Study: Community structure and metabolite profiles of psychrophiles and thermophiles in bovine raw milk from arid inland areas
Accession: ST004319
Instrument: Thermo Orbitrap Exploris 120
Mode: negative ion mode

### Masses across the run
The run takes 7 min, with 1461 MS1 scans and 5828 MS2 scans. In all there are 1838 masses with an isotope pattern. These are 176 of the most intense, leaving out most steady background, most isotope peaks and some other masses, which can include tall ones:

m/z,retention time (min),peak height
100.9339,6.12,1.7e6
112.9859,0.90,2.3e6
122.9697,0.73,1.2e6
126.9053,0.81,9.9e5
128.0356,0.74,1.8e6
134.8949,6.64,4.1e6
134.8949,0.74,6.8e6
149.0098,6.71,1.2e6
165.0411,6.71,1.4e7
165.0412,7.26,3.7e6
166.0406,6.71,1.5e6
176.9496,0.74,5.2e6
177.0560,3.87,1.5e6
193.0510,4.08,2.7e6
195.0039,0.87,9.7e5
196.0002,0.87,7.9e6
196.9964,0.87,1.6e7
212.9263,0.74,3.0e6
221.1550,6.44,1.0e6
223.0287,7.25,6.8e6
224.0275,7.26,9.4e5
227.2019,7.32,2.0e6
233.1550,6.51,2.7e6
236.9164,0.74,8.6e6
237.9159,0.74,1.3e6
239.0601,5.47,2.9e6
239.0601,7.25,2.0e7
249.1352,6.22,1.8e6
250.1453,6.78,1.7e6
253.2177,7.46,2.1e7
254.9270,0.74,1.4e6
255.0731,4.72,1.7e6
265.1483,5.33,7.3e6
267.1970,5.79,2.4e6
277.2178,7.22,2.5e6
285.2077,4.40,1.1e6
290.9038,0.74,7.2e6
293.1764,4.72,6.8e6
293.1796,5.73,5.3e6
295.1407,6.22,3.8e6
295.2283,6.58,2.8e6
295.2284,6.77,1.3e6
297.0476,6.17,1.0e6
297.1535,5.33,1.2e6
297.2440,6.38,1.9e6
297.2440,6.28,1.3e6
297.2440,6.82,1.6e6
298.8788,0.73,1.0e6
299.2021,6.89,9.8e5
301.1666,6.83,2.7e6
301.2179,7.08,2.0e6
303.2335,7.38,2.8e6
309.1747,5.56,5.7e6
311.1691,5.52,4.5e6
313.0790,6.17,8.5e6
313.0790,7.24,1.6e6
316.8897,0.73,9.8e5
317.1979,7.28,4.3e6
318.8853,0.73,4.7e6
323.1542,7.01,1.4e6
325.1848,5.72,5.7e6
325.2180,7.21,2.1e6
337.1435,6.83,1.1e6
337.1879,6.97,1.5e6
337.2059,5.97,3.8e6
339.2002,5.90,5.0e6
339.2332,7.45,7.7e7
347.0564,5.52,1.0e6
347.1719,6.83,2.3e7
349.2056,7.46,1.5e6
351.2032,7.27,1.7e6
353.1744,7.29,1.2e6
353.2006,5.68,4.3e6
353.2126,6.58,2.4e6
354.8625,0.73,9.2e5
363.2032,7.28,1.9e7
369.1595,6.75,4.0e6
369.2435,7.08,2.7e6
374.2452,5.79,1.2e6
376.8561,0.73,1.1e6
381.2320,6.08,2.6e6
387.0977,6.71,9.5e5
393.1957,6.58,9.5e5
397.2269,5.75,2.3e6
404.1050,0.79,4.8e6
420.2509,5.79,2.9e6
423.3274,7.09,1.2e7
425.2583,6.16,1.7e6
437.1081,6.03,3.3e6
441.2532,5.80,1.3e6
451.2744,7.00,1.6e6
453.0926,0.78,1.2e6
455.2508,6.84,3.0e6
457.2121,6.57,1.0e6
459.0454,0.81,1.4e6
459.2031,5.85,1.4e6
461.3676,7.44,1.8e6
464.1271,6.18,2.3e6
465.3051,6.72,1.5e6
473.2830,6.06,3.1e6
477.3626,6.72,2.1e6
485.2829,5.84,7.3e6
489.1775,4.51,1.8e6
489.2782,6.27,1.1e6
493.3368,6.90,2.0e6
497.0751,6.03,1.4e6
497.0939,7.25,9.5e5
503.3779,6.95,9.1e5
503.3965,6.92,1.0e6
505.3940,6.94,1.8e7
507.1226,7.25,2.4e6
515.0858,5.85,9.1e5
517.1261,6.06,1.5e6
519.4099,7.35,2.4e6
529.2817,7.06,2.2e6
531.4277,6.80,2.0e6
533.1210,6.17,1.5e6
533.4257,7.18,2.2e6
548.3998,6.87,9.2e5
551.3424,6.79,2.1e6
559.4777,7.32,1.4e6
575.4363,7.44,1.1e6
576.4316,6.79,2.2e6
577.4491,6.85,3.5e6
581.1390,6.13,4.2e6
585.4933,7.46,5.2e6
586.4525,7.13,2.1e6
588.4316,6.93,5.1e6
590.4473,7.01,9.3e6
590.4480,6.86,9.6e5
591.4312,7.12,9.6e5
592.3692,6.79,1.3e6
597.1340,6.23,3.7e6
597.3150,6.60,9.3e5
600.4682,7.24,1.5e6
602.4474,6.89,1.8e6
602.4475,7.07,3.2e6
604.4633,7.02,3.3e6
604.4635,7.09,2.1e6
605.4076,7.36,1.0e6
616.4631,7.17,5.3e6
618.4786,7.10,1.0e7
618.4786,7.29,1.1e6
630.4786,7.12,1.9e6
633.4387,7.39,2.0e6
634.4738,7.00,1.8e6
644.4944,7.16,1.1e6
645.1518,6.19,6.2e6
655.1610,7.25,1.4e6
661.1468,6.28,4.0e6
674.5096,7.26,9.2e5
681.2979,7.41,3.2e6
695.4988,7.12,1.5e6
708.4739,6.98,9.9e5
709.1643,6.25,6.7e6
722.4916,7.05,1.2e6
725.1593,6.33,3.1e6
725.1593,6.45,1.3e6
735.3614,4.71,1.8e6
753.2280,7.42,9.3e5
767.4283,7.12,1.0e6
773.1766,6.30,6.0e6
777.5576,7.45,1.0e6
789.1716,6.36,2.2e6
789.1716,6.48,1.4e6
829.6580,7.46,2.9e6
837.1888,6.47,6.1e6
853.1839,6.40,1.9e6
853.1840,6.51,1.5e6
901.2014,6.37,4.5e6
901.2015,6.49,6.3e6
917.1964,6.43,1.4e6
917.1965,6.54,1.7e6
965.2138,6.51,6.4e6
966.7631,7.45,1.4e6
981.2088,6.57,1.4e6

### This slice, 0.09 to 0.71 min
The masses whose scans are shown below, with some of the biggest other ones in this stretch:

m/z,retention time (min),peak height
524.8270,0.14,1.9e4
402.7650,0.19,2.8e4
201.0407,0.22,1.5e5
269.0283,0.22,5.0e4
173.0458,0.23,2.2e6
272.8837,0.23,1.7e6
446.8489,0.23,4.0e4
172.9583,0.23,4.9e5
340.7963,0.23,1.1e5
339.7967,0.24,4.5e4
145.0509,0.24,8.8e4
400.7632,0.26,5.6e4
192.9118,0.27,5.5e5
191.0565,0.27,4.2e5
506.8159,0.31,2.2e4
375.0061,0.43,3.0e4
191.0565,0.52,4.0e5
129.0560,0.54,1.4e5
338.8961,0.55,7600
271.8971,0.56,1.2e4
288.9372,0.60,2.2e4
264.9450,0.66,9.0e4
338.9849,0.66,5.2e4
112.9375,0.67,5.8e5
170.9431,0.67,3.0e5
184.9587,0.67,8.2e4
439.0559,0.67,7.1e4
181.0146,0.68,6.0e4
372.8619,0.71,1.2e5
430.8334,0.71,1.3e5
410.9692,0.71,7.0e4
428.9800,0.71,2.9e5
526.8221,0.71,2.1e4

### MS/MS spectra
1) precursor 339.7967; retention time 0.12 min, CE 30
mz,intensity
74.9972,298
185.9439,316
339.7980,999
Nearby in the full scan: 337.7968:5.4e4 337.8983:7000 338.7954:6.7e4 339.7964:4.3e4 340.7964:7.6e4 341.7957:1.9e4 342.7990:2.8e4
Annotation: Likely inorganic or metal-containing ion. A better scan would help confirm this.

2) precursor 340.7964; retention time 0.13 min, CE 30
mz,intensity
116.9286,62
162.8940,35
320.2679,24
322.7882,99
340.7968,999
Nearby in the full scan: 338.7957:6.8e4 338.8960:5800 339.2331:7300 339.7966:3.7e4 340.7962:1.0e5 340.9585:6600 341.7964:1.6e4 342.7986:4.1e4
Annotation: Likely inorganic or metal-containing ion. A better scan would help confirm this.

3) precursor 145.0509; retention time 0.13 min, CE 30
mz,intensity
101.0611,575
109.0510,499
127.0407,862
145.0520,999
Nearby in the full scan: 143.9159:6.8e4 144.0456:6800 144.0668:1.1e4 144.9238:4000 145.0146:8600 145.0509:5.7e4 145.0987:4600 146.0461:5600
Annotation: The ion is C6H9O4-.
Assigned peaks:
  145.0520 precursor
  127.0407 C6H7O3- (loss of H2O)
  101.0611 C5H9O2- (loss of CO2)

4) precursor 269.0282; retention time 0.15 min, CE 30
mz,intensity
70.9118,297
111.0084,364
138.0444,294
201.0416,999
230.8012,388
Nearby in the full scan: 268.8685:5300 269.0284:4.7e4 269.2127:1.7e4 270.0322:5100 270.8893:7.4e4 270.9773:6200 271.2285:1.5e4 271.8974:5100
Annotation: Best ion formula, uncertain: C9H10NaO8-. Another ion of the same compound would help confirm this.
Assigned peaks:
  201.0416 C8H9O6- (loss of CHNaO2)
  111.0084 C5H3O3- (loss of C4H7NaO5)

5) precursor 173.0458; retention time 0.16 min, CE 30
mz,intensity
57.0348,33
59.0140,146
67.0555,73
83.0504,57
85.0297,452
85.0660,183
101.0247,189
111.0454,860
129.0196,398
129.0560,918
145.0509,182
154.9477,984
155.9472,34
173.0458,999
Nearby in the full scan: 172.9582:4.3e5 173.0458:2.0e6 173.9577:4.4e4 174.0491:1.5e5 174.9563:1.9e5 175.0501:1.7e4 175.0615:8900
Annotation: C7H9O5-; most likely C7H10O5 as [M-H]-. No structure assigned.
Assigned peaks:
  173.0458 precursor
  145.0509 C6H9O4- (loss of CO)
  129.0560 C6H9O3- (loss of CO2)
  129.0196 C5H5O4- (loss of C2H4O)
  111.0454 C6H7O2- (loss of CH2O3)
  101.0247 C4H5O3- (loss of C3H4O2)
  85.0660 C5H9O- (loss of C2O4)
  85.0297 C4H5O2- (loss of C3H4O3)
  83.0504 C5H7O- (loss of C2H2O4)
  67.0555 C5H7- (loss of C2H2O5)
  59.0140 C2H3O2- (loss of C5H6O3)
Chance of each structure for C7H10O5 [M-H]-:
  2-Oxoheptanedioic acid, O=C(O)CCCCC(=O)C(=O)O (0.30)
  C=C(C(=O)O)C(O)CCC(=O)O (in silico) (0.05)
  2-(2-oxoethyl)pentanedioic acid, O=CCC(CCC(=O)O)C(=O)O (0.04)
  O=C(O)CCC1OC(=O)CC1O (in silico) (0.03)
  other (0.58)

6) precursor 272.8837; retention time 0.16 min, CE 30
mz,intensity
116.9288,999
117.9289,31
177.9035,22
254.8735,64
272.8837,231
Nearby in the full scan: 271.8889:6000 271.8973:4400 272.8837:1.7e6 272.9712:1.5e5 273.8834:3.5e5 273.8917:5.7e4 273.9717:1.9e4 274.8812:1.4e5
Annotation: Likely inorganic or metal-containing ion.

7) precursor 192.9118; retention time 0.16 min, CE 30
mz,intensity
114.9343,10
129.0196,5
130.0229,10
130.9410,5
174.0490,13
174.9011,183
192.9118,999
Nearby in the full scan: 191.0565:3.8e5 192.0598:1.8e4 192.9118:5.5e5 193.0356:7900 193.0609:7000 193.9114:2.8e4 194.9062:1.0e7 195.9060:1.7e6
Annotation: Likely inorganic or metal-containing ion.

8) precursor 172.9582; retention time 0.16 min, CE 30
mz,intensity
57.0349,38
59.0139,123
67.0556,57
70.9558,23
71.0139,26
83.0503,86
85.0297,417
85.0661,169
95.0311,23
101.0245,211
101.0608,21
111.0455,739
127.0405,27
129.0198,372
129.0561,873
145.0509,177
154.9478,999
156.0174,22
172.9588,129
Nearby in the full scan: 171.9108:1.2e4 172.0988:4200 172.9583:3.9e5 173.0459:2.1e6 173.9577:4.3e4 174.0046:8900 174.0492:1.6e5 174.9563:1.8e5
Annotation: Losses from the precursor: H2O to 154.9478. No formula scored well. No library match. The spectrum may be mixed.

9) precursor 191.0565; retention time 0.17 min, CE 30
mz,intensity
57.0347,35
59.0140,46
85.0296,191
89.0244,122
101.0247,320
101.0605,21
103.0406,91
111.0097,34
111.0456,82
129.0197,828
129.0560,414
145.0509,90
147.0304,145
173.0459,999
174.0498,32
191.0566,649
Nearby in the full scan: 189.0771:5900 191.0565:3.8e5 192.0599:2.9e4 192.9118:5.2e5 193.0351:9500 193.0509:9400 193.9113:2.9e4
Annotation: The ion is C7H11O6-.
Assigned peaks:
  191.0566 precursor
  173.0459 C7H9O5- (loss of H2O)
  147.0304 C5H7O5- (loss of C2H4O)
  145.0509 C6H9O4- (loss of CH2O2)
  129.0560 C6H9O3- (loss of CH2O3)
  129.0197 C5H5O4- (loss of C2H6O2)
  111.0456 C6H7O2- (loss of CH4O4)
  103.0406 C4H7O3- (loss of C3H4O3)
  101.0247 C4H5O3- (loss of C3H6O3)
  89.0244 C3H5O3- (loss of C4H6O3)
  85.0296 C4H5O2- (loss of C3H6O4)
  59.0140 C2H3O2- (loss of C5H8O4)

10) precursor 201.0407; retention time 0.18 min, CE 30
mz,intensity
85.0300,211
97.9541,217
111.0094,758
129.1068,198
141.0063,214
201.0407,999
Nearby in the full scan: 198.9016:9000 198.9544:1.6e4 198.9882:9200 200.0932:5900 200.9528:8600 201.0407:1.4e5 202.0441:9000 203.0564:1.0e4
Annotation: C8H9O6-; most likely C8H10O6 as [M-H]-. No structure assigned.
Assigned peaks:
  201.0407 precursor
  111.0094 C5H3O3- (loss of C3H6O3)
  85.0300 C4H5O2- (loss of C4H4O4)
Chance of each structure for C8H10O6 [M-H]-:
  Ethyl aconitate, CCOC(=O)C=C(CC(=O)O)C(=O)O (0.37)
  C=C1CC(=O)OC(O)(C(C)O)OC1=O (0.11)
  3-ethoxycarbonylpent-2-enedioic acid, CCOC(=O)C(=CC(=O)O)CC(=O)O (0.05)
  other (0.47)

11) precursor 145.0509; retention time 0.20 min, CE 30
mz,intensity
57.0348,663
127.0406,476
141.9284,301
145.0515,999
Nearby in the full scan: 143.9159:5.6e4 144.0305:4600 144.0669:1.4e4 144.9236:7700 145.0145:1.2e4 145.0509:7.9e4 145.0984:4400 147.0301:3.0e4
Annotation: The ion is C6H9O4-.
Assigned peaks:
  145.0515 precursor
  127.0406 C6H7O3- (loss of H2O)
  57.0348 C3H5O- (loss of C3H4O3)

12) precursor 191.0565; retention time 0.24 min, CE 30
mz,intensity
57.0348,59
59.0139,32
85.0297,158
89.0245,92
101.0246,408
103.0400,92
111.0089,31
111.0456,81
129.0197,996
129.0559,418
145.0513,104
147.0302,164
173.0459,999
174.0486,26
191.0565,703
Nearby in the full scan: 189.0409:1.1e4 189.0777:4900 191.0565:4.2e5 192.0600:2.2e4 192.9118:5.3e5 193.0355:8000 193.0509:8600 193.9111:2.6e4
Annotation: The ion is C7H11O6-.
Assigned peaks:
  191.0565 precursor
  173.0459 C7H9O5- (loss of H2O)
  147.0302 C5H7O5- (loss of C2H4O)
  145.0513 C6H9O4- (loss of CH2O2)
  129.0559 C6H9O3- (loss of CH2O3)
  129.0197 C5H5O4- (loss of C2H6O2)
  111.0456 C6H7O2- (loss of CH4O4)
  103.0400 C4H7O3- (loss of C3H4O3)
  101.0246 C4H5O3- (loss of C3H6O3)
  89.0245 C3H5O3- (loss of C4H6O3)
  85.0297 C4H5O2- (loss of C3H6O4)
  57.0348 C3H5O- (loss of C4H6O5)

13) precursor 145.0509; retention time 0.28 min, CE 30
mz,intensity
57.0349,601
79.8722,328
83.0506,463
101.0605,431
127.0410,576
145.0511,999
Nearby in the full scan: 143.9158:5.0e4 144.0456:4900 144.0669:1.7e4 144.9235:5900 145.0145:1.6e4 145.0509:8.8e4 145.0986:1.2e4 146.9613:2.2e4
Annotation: The ion is C6H9O4-.
Assigned peaks:
  145.0511 precursor
  127.0410 C6H7O3- (loss of H2O)
  101.0605 C5H9O2- (loss of CO2)
  83.0506 C5H7O- (loss of CH2O3)
  57.0349 C3H5O- (loss of C3H4O3)

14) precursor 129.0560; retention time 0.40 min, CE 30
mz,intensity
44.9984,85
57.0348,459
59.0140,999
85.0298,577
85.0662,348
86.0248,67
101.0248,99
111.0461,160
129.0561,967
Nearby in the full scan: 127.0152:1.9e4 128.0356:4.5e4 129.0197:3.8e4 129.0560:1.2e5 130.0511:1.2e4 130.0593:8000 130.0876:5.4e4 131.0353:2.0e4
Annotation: The ion is C6H9O3-.
Assigned peaks:
  129.0561 precursor
  111.0461 C6H7O2- (loss of H2O)
  101.0248 C4H5O3- (loss of C2H4)
  85.0662 C5H9O- (loss of CO2)
  85.0298 C4H5O2- (loss of C2H4O)
  59.0140 C2H3O2- (loss of C4H6O)
  57.0348 C3H5O- (loss of C3H4O2)
  44.9984 CHO2- (loss of C5H8O)

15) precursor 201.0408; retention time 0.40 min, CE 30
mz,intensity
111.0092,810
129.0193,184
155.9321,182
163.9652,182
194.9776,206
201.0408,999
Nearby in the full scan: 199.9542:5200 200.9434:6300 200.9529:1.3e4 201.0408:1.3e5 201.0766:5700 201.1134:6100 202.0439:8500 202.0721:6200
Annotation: The ion is C8H9O6-.
Assigned peaks:
  201.0408 precursor
  129.0193 C5H5O4- (loss of C3H4O2)
  111.0092 C5H3O3- (loss of C3H6O3)
Chance of each structure for C8H10O6 [M-H]-:
  ethyl 5-(dioxiran-3-yl)-3,5-dioxopentanoate, CCOC(=O)CC(=O)CC(=O)C1OO1 (0.13)
  Ethyl aconitate, CCOC(=O)C=C(CC(=O)O)C(=O)O (0.03)
  other (0.84)

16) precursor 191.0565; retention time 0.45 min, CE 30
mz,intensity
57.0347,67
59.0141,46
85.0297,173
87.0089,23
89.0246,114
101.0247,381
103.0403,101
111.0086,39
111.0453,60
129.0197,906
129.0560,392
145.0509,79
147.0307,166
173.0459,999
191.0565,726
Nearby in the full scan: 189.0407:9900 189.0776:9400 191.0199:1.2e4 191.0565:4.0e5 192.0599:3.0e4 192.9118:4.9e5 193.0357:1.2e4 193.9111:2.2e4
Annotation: The ion is C7H11O6-.
Assigned peaks:
  191.0565 precursor
  173.0459 C7H9O5- (loss of H2O)
  147.0307 C5H7O5- (loss of C2H4O)
  145.0509 C6H9O4- (loss of CH2O2)
  129.0560 C6H9O3- (loss of CH2O3)
  129.0197 C5H5O4- (loss of C2H6O2)
  111.0453 C6H7O2- (loss of CH4O4)
  103.0403 C4H7O3- (loss of C3H4O3)
  101.0247 C4H5O3- (loss of C3H6O3)
  89.0246 C3H5O3- (loss of C4H6O3)
  85.0297 C4H5O2- (loss of C3H6O4)
  59.0141 C2H3O2- (loss of C5H8O4)
  57.0347 C3H5O- (loss of C4H6O5)

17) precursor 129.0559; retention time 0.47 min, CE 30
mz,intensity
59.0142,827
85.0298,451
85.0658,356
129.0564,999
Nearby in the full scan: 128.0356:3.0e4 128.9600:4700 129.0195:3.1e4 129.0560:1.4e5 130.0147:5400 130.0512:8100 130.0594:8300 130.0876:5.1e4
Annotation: The ion is C6H9O3-.
Assigned peaks:
  129.0564 precursor
  85.0658 C5H9O- (loss of CO2)
  85.0298 C4H5O2- (loss of C2H4O)
  59.0142 C2H3O2- (loss of C4H6O)

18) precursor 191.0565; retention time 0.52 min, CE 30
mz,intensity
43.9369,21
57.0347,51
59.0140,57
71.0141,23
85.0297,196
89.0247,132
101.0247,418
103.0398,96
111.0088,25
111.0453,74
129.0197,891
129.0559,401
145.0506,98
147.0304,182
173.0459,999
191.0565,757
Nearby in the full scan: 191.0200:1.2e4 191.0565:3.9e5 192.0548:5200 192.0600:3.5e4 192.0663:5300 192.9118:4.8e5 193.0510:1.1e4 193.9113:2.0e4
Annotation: The ion is C7H11O6-.
Assigned peaks:
  191.0565 precursor
  173.0459 C7H9O5- (loss of H2O)
  147.0304 C5H7O5- (loss of C2H4O)
  145.0506 C6H9O4- (loss of CH2O2)
  129.0559 C6H9O3- (loss of CH2O3)
  129.0197 C5H5O4- (loss of C2H6O2)
  111.0453 C6H7O2- (loss of CH4O4)
  103.0398 C4H7O3- (loss of C3H4O3)
  101.0247 C4H5O3- (loss of C3H6O3)
  89.0247 C3H5O3- (loss of C4H6O3)
  85.0297 C4H5O2- (loss of C3H6O4)
  59.0140 C2H3O2- (loss of C5H8O4)
  57.0347 C3H5O- (loss of C4H6O5)

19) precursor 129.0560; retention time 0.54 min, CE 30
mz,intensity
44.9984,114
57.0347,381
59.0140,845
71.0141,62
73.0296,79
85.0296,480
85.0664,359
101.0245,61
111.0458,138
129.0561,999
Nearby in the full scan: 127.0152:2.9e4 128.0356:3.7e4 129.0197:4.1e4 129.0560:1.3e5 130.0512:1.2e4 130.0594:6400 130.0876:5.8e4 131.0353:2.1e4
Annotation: The ion is C6H9O3-.
Assigned peaks:
  129.0561 precursor
  111.0458 C6H7O2- (loss of H2O)
  101.0245 C4H5O3- (loss of C2H4)
  85.0664 C5H9O- (loss of CO2)
  85.0296 C4H5O2- (loss of C2H4O)
  73.0296 C3H5O2- (loss of C3H4O)
  71.0141 C3H3O2- (loss of C3H6O)
  59.0140 C2H3O2- (loss of C4H6O)
  57.0347 C3H5O- (loss of C3H4O2)
  44.9984 CHO2- (loss of C5H8O)

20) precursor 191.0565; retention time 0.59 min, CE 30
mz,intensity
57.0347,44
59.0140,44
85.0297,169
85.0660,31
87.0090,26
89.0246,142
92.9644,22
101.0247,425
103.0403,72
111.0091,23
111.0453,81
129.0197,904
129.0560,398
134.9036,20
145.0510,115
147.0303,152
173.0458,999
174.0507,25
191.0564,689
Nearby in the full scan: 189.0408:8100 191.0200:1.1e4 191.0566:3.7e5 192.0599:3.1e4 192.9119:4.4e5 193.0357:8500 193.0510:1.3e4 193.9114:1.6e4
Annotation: The ion is C7H11O6-.
Assigned peaks:
  191.0564 precursor
  173.0458 C7H9O5- (loss of H2O)
  147.0303 C5H7O5- (loss of C2H4O)
  145.0510 C6H9O4- (loss of CH2O2)
  129.0560 C6H9O3- (loss of CH2O3)
  129.0197 C5H5O4- (loss of C2H6O2)
  111.0453 C6H7O2- (loss of CH4O4)
  103.0403 C4H7O3- (loss of C3H4O3)
  101.0247 C4H5O3- (loss of C3H6O3)
  89.0246 C3H5O3- (loss of C4H6O3)
  85.0297 C4H5O2- (loss of C3H6O4)
  59.0140 C2H3O2- (loss of C5H8O4)
  57.0347 C3H5O- (loss of C4H6O5)

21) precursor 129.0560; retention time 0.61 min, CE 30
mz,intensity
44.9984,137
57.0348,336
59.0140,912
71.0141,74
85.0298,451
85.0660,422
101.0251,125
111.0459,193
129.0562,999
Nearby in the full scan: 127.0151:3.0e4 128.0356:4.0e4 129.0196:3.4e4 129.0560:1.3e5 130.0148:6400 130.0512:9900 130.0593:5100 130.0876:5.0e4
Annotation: The ion is C6H9O3-.
Assigned peaks:
  129.0562 precursor
  111.0459 C6H7O2- (loss of H2O)
  101.0251 C4H5O3- (loss of C2H4)
  85.0660 C5H9O- (loss of CO2)
  85.0298 C4H5O2- (loss of C2H4O)
  71.0141 C3H3O2- (loss of C3H6O)
  59.0140 C2H3O2- (loss of C4H6O)
  57.0348 C3H5O- (loss of C3H4O2)
  44.9984 CHO2- (loss of C5H8O)

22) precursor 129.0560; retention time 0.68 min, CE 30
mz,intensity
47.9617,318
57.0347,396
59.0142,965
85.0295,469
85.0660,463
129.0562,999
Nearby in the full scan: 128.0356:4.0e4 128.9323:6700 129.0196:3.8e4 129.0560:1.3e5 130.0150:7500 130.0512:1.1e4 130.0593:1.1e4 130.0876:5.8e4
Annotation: The ion is C6H9O3-.
Assigned peaks:
  129.0562 precursor
  85.0660 C5H9O- (loss of CO2)
  85.0295 C4H5O2- (loss of C2H4O)
  59.0142 C2H3O2- (loss of C4H6O)
  57.0347 C3H5O- (loss of C3H4O2)

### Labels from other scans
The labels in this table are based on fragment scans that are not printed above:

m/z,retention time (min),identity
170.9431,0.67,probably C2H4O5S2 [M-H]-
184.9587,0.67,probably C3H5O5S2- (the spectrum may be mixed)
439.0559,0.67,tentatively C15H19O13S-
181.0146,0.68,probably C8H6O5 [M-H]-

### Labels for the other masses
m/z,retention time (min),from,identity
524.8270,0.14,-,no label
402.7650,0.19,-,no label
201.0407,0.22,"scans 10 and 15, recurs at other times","probably C8H10O6 [M-H]- (perhaps background, or a peak's tail)"
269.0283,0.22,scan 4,tentatively C9H10NaO8-
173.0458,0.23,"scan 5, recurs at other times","probably C7H10O5 [M-H]- (perhaps background, or a peak's tail)"
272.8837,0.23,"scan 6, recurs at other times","probably an inorganic or metal-containing ion (perhaps background, or a peak's tail)"
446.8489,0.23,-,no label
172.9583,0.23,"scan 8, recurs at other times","no label (perhaps background, or a peak's tail)"
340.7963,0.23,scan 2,probably an inorganic or metal-containing ion
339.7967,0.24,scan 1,probably an inorganic or metal-containing ion
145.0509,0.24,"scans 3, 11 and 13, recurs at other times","C6H9O4- (perhaps background, or a peak's tail)"
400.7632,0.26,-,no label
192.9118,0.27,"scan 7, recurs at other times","probably an inorganic or metal-containing ion (perhaps background, or a peak's tail)"
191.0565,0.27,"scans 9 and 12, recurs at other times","C7H11O6- (perhaps background, or a peak's tail)"
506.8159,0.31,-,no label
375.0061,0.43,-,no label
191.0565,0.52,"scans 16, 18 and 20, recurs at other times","C7H11O6- (perhaps background, or a peak's tail)"
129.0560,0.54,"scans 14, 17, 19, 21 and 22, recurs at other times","C6H9O3- (perhaps background, or a peak's tail)"
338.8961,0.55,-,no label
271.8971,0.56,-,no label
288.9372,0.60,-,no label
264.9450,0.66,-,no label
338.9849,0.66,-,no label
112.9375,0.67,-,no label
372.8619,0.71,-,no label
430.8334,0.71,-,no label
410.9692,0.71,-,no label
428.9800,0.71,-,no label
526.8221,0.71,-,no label